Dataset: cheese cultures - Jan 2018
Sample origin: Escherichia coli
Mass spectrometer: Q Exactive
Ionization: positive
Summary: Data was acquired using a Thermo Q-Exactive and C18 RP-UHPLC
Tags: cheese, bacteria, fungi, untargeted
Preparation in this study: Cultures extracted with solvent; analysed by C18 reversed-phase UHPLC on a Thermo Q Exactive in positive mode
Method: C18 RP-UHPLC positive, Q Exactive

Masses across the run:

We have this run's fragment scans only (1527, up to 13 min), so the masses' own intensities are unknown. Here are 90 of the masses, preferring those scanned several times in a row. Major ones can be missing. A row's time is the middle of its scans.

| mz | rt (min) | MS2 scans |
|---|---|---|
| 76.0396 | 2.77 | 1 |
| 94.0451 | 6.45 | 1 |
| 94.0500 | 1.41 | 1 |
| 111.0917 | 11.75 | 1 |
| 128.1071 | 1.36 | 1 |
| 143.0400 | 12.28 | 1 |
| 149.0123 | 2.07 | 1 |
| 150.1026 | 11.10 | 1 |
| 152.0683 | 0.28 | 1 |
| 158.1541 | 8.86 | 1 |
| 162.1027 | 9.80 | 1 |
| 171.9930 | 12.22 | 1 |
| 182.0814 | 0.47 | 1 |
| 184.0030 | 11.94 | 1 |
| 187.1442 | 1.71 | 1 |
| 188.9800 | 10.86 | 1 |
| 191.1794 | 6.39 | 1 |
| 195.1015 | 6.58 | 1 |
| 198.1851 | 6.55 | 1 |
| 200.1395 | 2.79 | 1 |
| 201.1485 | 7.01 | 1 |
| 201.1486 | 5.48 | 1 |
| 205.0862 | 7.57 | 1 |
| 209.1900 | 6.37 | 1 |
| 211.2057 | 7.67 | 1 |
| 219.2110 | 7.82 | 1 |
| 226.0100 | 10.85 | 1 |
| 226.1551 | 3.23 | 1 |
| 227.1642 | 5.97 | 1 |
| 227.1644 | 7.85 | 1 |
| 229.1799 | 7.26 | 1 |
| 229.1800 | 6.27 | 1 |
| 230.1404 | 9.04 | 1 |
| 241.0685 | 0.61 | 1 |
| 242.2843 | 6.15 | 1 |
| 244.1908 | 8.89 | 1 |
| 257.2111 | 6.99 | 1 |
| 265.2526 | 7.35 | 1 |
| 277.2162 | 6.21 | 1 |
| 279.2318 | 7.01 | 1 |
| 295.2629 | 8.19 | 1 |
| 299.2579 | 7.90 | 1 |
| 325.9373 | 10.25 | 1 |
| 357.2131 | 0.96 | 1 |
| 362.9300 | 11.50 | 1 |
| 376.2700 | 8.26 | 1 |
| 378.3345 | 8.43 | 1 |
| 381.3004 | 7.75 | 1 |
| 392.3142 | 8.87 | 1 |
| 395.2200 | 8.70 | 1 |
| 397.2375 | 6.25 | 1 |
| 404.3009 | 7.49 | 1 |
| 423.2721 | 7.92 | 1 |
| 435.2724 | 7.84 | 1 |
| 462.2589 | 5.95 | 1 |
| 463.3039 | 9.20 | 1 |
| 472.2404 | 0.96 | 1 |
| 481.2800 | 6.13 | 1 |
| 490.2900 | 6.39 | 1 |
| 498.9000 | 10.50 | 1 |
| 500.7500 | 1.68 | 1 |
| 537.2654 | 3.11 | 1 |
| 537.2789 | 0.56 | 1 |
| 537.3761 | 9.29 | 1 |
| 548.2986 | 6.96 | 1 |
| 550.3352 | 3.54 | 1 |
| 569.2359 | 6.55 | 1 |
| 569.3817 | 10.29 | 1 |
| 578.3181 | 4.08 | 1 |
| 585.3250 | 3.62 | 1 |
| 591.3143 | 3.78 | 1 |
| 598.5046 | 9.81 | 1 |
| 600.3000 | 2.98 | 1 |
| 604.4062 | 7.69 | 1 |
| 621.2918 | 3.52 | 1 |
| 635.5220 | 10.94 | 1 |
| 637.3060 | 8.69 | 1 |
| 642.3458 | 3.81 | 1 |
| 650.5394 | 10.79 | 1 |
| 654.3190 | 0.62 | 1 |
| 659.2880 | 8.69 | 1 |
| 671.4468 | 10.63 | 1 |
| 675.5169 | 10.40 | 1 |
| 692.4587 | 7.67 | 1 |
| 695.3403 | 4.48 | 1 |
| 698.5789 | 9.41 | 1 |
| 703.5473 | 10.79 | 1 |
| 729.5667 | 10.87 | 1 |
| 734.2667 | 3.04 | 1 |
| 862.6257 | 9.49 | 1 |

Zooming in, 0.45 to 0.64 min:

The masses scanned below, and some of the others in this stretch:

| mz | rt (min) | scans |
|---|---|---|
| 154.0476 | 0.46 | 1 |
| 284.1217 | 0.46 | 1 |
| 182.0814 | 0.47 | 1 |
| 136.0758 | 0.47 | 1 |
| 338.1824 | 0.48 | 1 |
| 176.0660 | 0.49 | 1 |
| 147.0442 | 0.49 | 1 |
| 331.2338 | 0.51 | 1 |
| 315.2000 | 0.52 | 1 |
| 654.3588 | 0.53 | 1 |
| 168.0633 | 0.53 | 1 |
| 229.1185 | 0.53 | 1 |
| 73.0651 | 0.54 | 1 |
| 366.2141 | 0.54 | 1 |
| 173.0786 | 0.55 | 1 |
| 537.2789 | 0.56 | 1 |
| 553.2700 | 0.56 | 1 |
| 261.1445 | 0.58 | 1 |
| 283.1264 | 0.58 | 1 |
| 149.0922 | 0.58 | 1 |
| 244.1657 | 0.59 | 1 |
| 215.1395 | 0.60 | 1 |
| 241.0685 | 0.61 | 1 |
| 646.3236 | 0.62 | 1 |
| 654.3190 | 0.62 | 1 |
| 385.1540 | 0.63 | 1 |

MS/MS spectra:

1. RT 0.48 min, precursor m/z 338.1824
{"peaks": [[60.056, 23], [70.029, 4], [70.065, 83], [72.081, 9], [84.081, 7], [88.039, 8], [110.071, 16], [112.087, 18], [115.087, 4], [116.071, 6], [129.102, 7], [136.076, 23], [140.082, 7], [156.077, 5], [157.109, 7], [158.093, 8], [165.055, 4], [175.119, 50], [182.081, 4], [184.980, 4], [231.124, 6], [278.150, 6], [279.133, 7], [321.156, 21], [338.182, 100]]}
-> [M+H]+ of C15H23N5O4; a weak lead is Arginyltyrosine, N=C(N)NCCCC(N)C(=O)NC(Cc1ccc(O)cc1)C(=O)O or something close to it. (p = 0.51).
Peak formulas, by exact mass: m/z 338.182 precursor; m/z 321.156 C15H21N4O4+ (NH3 lost); m/z 279.133 C14H19N2O4+ (CH5N3 lost); m/z 278.150 C14H20N3O3+ (CH4N2O lost); m/z 231.124 C12H15N4O+; m/z 182.081 C9H12NO3+; m/z 175.119 C6H15N4O2+; m/z 165.055 C9H9O3+; m/z 158.093 C6H12N3O2+; m/z 157.109 C6H13N4O+; m/z 156.077 C6H10N3O2+; m/z 140.082 C6H10N3O+; m/z 136.076 C8H10NO+; m/z 129.102 C6H13N2O+; m/z 116.071 C5H10NO2+; m/z 115.087 C5H11N2O+; m/z 112.087 C5H10N3+; m/z 110.071 C5H8N3+; m/z 88.039 C3H6NO2+; m/z 84.081 C5H10N+; m/z 72.081 C4H10N+; m/z 70.065 C4H8N+; m/z 70.029 C3H4NO+
Possible structures for C15H23N5O4 [M+H]+ (probability): Arginyltyrosine, N=C(N)NCCCC(N)C(=O)NC(Cc1ccc(O)cc1)C(=O)O, p=0.25; Kyotorphin, N=C(N)NCCCC(NC(=O)C(N)Cc1ccc(O)cc1)C(=O)O, p=0.10; none of these, p=0.65

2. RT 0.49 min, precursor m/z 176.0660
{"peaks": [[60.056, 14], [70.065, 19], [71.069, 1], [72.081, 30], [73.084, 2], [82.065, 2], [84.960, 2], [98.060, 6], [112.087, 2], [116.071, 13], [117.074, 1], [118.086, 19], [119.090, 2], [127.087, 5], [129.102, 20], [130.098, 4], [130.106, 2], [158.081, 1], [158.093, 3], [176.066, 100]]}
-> By mass alone: 98.060 C5H8NO+. No formula scored well. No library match.

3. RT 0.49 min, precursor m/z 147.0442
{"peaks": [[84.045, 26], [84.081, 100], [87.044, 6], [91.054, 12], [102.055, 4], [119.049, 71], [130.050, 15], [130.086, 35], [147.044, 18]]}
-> Precursor loses CO to 119.049. By mass alone: 91.054 C7H7+, 84.081 C5H10N+, 84.045 C4H6NO+. No formula scored well. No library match.

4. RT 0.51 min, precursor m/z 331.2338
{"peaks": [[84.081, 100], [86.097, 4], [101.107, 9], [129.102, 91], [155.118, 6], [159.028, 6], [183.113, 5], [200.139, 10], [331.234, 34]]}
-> [M+H]+ of C15H30N4O4; a weak lead is Lys-Ala-Leu, CC(C)CC(NC(=O)C(C)NC(=O)C(N)CCCCN)C(=O)O or something close to it. (p = 0.52).
Peak formulas, by exact mass: m/z 331.234 precursor; m/z 200.139 C9H18N3O2+; m/z 183.113 C9H15N2O2+; m/z 155.118 C8H15N2O+; m/z 129.102 C6H13N2O+; m/z 101.107 C5H13N2+; m/z 86.097 C5H12N+; m/z 84.081 C5H10N+

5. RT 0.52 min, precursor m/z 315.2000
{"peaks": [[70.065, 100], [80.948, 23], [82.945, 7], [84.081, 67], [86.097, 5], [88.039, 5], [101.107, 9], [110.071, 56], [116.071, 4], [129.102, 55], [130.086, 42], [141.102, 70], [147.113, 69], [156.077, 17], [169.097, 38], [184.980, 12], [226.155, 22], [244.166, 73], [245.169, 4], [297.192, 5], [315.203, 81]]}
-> By mass alone: 147.113 C6H15N2O2+, 130.086 C6H12NO2+, 129.102 C6H13N2O+, 110.071 C5H8N3+, 101.107 C5H13N2+, 84.081 C5H10N+, 70.065 C4H8N+. No formula scored well. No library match.

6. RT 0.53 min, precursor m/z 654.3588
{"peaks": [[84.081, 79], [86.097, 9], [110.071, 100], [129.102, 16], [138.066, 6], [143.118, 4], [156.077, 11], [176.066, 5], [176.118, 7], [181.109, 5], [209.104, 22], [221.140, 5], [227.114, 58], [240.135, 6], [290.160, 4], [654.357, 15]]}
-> Likely formula C28H47N9O9 ([M+H]+, ion C28H48N9O9+). (p = 0.99).
Peak formulas, by exact mass: m/z 654.357 precursor; m/z 290.160 C13H24NO6+; m/z 240.135 C11H18N3O3+; m/z 227.114 C9H15N4O3+; m/z 221.140 C11H17N4O+; m/z 209.104 C9H13N4O2+; m/z 181.109 C8H13N4O+; m/z 176.118 C10H14N3+; m/z 176.066 C5H10N3O4+; m/z 156.077 C6H10N3O2+; m/z 143.118 C7H15N2O+; m/z 138.066 C6H8N3O+; m/z 129.102 C6H13N2O+; m/z 110.071 C5H8N3+; m/z 86.097 C5H12N+; m/z 84.081 C5H10N+

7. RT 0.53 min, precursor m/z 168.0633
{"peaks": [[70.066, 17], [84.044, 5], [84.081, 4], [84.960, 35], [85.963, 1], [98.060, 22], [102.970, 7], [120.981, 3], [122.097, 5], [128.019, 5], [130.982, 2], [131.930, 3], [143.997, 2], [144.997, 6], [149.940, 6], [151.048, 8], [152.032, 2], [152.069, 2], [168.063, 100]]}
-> The ion is C6H11NNaO3+. This ion alone may not settle the call.

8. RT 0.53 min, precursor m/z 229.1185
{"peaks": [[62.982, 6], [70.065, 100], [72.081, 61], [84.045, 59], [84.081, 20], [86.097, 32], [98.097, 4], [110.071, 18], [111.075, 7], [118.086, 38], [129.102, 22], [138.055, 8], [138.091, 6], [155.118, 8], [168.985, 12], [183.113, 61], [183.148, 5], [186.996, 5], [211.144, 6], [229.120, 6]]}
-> The ion is C10H17N2O4+. (p = 1.00).
Peak formulas, by exact mass: m/z 229.120 precursor; m/z 183.113 C9H15N2O2+ (CH2O2 lost); m/z 155.118 C8H15N2O+ (C2H2O3 lost); m/z 138.091 C8H12NO+ (C2H5NO3 lost); m/z 138.055 C7H8NO2+ (C3H9NO2 lost); m/z 129.102 C6H13N2O+; m/z 118.086 C5H12NO2+; m/z 98.097 C6H12N+; m/z 86.097 C5H12N+; m/z 84.081 C5H10N+; m/z 84.045 C4H6NO+; m/z 72.081 C4H10N+; m/z 70.065 C4H8N+
Possible structures for C10H16N2O4 [M+H]+ (probability): Pyroglutamylvaline, CC(C)C(NC(=O)C1CCC(=O)N1)C(=O)O, p=0.29; 3-(3,6-dioxo-5-propan-2-ylpiperazin-2-yl)propanoic acid, CC(C)C1NC(=O)C(CCC(=O)O)NC1=O, p=0.07; none of these, p=0.64

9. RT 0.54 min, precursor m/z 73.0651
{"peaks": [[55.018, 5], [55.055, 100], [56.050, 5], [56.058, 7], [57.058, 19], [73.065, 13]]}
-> Likely formula C4H8O ([M+H]+, ion C4H9O+). (p = 0.93).
Peak formulas, by exact mass: m/z 73.065 precursor; m/z 55.055 C4H7+ (H2O lost)
Possible structures for C4H8O [M+H]+ (probability): Tetrahydrofuran, C1CCOC1, p=0.30; Butanone, CCC(C)=O, p=0.08; 2-methylpropanal, CC(C)C=O, p=0.06; Cyclobutanol, OC1CCC1, p=0.03; none of these, p=0.53

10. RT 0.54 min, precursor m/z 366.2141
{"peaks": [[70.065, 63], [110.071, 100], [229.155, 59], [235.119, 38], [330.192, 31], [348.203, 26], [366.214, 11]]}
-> Likely formula C17H27N5O4 ([M+H]+, ion C17H28N5O4+). (p = 0.95).
Peak formulas, by exact mass: m/z 366.214 precursor; m/z 348.203 C17H26N5O3+ (H2O lost); m/z 330.192 C17H24N5O2+ (2 H2O lost); m/z 235.119 C11H15N4O2+; m/z 229.155 C11H21N2O3+; m/z 110.071 C5H8N3+; m/z 70.065 C4H8N+
Possible structures for C17H27N5O4 [M+H]+ (probability): CC(C)CC(NC(=O)C1CCCN1C(=O)C(N)Cc1cnc[nH]1)C(=O)O, p=0.29; CCC(C)C(NC(=O)C1CCCN1C(=O)C(N)Cc1cnc[nH]1)C(=O)O, p=0.21; none of these, p=0.50

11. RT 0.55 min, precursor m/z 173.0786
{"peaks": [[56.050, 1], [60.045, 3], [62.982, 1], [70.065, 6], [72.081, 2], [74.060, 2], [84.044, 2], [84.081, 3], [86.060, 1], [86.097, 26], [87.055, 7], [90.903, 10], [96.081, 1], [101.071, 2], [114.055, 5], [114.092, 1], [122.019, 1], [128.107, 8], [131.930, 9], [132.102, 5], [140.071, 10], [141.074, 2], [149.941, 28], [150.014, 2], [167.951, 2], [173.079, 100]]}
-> By mass alone: 114.055 C5H8NO2+, 101.071 C4H9N2O+, 70.065 C4H8N+. No formula scored well. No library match.

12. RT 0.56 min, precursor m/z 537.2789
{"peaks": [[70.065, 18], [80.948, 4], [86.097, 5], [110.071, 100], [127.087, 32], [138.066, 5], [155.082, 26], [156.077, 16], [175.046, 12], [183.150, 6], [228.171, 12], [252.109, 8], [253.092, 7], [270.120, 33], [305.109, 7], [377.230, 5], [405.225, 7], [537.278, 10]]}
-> Likely formula C23H36N8O7 ([M+H]+, ion C23H37N8O7+). (p = 0.98).
Peak formulas, by exact mass: m/z 537.278 precursor; m/z 405.225 C19H29N6O4+; m/z 377.230 C18H29N6O3+; m/z 305.109 C10H17N4O7+; m/z 270.120 C10H16N5O4+; m/z 228.171 C11H22N3O2+; m/z 183.150 C10H19N2O+; m/z 175.046 C4H7N4O4+; m/z 156.077 C6H10N3O2+; m/z 155.082 C7H11N2O2+; m/z 138.066 C6H8N3O+; m/z 127.087 C6H11N2O+; m/z 110.071 C5H8N3+; m/z 86.097 C5H12N+; m/z 70.065 C4H8N+
Possible structures for C23H36N8O7 [M+H]+ (probability): CCC(C)C(NC(=O)C1CCCN1C(=O)CN)C(=O)NC(Cc1cnc[nH]1)C(=O)NC(CC(N)=O)C(=O)O, p=0.15; CC(C)CC(NC(=O)C1CCCN1C(=O)CN)C(=O)NC(Cc1cnc[nH]1)C(=O)NC(CC(N)=O)C(=O)O (in silico), p=0.05; none of these, p=0.80

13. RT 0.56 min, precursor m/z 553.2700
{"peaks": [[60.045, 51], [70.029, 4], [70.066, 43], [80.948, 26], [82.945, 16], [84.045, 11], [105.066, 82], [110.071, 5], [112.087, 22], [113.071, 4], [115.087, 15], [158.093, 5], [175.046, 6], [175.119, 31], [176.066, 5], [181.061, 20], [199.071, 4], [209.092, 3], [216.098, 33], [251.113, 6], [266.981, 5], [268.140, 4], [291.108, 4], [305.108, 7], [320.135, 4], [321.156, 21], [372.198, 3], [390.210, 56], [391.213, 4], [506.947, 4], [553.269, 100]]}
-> By mass alone: 158.093 C6H12N3O2+, 115.087 C5H11N2O+, 113.071 C5H9N2O+, 112.087 C5H10N3+, 110.071 C5H8N3+, 105.066 C3H9N2O2+, 84.045 C4H6NO+, 70.066 C4H8N+, 70.029 C3H4NO+, 60.045 C2H6NO+. No formula scored well. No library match.

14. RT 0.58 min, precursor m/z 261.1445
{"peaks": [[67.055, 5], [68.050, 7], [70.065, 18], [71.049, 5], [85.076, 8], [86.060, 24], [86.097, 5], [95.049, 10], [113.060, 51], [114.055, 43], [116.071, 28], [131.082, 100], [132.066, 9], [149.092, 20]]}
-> Likely CC(=CC(=O)N(O)CCCC(N)C(=O)O)CCO (C11H20N2O5, [M+H]+). (p = 0.78).
Peak formulas, by exact mass: m/z 149.092 C5H13N2O3+ (*N(O)CCCC(N)C(=O)O); m/z 132.066 C5H10NO3+; m/z 131.082 C5H11N2O2+; m/z 116.071 C5H10NO2+ (*CCCC(N)C(=O)O); m/z 114.055 C5H8NO2+; m/z 113.060 C6H9O2+ (*C(=O)C=C(C)CCO); m/z 95.049 C6H7O+; m/z 86.097 C5H12N+; m/z 86.060 C4H8NO+; m/z 85.076 C4H9N2+; m/z 71.049 C4H7O+; m/z 70.065 C4H8N+; m/z 68.050 C4H6N+; m/z 67.055 C5H7+
Possible structures for C11H20N2O5 [M+H]+ (probability): CC(=CC(=O)N(O)CCCC(N)C(=O)O)CCO, p=0.78; none of these, p=0.22

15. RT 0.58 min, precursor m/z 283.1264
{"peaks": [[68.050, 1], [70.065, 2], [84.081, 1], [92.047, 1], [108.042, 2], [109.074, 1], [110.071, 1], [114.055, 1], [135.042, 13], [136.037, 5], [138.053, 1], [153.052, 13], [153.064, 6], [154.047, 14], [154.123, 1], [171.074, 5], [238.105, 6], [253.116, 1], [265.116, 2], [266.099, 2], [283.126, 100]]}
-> Comes out with scan 14, and the two masses fit one molecule, C11H20N2O5, as [M+H]+ there and [M+Na]+ here. Likely CC(=CC(=O)N(O)CCCC(N)C(=O)O)CCO (C11H20N2O5, [M+Na]+). (p = 0.71).
Peak formulas, by exact mass: m/z 283.126 precursor; m/z 266.099 C11H17NNaO5+ (NH3 lost); m/z 265.116 C11H18N2NaO4+ (H2O lost); m/z 253.116 C10H18N2NaO4+ (CH2O lost); m/z 238.105 C10H17NNaO4+ (CH3NO lost); m/z 171.074 C5H12N2NaO3+; m/z 154.123 C9H16NO+; m/z 154.047 C5H9NNaO3+; m/z 153.064 C5H10N2NaO2+; m/z 153.052 C6H10NaO3+; m/z 138.053 C5H9NNaO2+; m/z 136.037 C5H7NNaO2+; m/z 135.042 C6H8NaO2+; m/z 114.055 C5H8NO2+; m/z 109.074 C4H10N2Na+; m/z 108.042 C4H7NNaO+; m/z 92.047 C4H7NNa+; m/z 84.081 C5H10N+; m/z 70.065 C4H8N+; m/z 68.050 C4H6N+
Possible structures for C11H20N2O5 [M+Na]+ (probability): CC(=CC(=O)N(O)CCCC(N)C(=O)O)CCO, p=0.71; none of these, p=0.29

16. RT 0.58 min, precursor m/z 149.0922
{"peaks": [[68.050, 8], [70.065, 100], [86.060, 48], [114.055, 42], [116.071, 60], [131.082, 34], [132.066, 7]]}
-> The ion is C5H13N2O3+. (p = 1.00).
Peak formulas, by exact mass: m/z 132.066 C5H10NO3+ (NH3 lost); m/z 131.082 C5H11N2O2+ (H2O lost); m/z 114.055 C5H8NO2+ (H2O + NH3 lost); m/z 86.060 C4H8NO+ (CH5NO2 lost); m/z 70.065 C4H8N+ (CH5NO3 lost); m/z 68.050 C4H6N+

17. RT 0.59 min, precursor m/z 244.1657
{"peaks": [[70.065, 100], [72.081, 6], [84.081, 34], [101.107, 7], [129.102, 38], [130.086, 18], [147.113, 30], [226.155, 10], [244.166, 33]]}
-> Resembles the [M+H]+ spectrum of isoleucyl-lysine (CCC(C)C(N)C(=O)NC(CCCCN)C(=O)O, m/z 260.1969); the precursor differs by -CH4. That gives C11H21N3O3 ([M+H]+). The formula is firmer than the structure.
Peak formulas, by exact mass: m/z 244.166 precursor; m/z 226.155 C11H20N3O2+ (H2O lost); m/z 147.113 C6H15N2O2+ (C5H7NO lost); m/z 130.086 C6H12NO2+; m/z 129.102 C6H13N2O+; m/z 101.107 C5H13N2+; m/z 84.081 C5H10N+; m/z 72.081 C4H10N+; m/z 70.065 C4H8N+

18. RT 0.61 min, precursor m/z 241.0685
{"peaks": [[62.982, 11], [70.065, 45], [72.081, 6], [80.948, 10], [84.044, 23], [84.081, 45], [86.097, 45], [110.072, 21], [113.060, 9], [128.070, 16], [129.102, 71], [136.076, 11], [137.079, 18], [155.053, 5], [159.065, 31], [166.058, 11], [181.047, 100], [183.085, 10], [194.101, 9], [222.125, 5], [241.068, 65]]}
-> Precursor loses C2H4O2 to 181.047. By mass alone: 136.076 C8H10NO+, 113.060 C6H9O2+, 110.072 C5H8N3+, 84.044 C4H6NO+, 70.065 C4H8N+. No formula scored well. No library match.

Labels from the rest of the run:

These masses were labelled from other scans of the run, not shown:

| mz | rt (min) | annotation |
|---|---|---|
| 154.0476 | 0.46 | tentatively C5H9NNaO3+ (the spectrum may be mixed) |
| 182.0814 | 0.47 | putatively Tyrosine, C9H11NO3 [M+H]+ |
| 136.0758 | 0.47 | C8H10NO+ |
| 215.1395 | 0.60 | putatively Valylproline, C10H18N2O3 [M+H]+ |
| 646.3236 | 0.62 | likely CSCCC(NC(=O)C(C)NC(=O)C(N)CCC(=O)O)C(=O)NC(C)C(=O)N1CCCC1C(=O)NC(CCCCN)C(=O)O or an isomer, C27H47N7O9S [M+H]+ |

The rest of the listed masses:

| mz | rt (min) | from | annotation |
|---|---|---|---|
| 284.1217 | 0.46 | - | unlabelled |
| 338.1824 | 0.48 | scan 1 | tentatively Arginyltyrosine or an isomer, C15H23N5O4 [M+H]+ |
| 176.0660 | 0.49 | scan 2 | unlabelled |
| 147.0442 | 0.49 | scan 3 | unlabelled |
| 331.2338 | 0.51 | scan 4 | tentatively Lys-Ala-Leu or an isomer, C15H30N4O4 [M+H]+ |
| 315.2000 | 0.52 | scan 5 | unlabelled |
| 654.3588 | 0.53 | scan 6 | probably C28H47N9O9 [M+H]+ |
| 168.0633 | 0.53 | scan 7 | probably C6H11NNaO3+ |
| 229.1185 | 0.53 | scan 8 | C10H17N2O4+ |
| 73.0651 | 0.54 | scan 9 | probably C4H8O [M+H]+ |
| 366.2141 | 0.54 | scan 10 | probably C17H27N5O4 [M+H]+ |
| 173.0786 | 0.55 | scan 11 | unlabelled |
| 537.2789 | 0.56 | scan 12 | probably C23H36N8O7 [M+H]+ |
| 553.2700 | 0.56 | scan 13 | unlabelled |
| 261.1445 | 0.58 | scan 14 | likely CC(=CC(=O)N(O)CCCC(N)C(=O)O)CCO, C11H20N2O5 [M+H]+ |
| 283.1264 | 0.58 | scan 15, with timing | probably [M+Na]+ of the molecule that gives 261.1445 (likely CC(=CC(=O)N(O)CCCC(N)C(=O)O)CCO) |
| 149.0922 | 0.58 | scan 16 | C5H13N2O3+ |
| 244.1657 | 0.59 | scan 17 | probably C11H21N3O3 [M+H]+ |
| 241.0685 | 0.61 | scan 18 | unlabelled |
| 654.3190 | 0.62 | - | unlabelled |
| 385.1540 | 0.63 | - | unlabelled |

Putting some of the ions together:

- At 0.58 min, 2 masses probably come from one molecule, likely CC(=CC(=O)N(O)CCCC(N)C(=O)O)CCO (C11H20N2O5): 261.1445 [M+H]+ and 283.1264 [M+Na]+.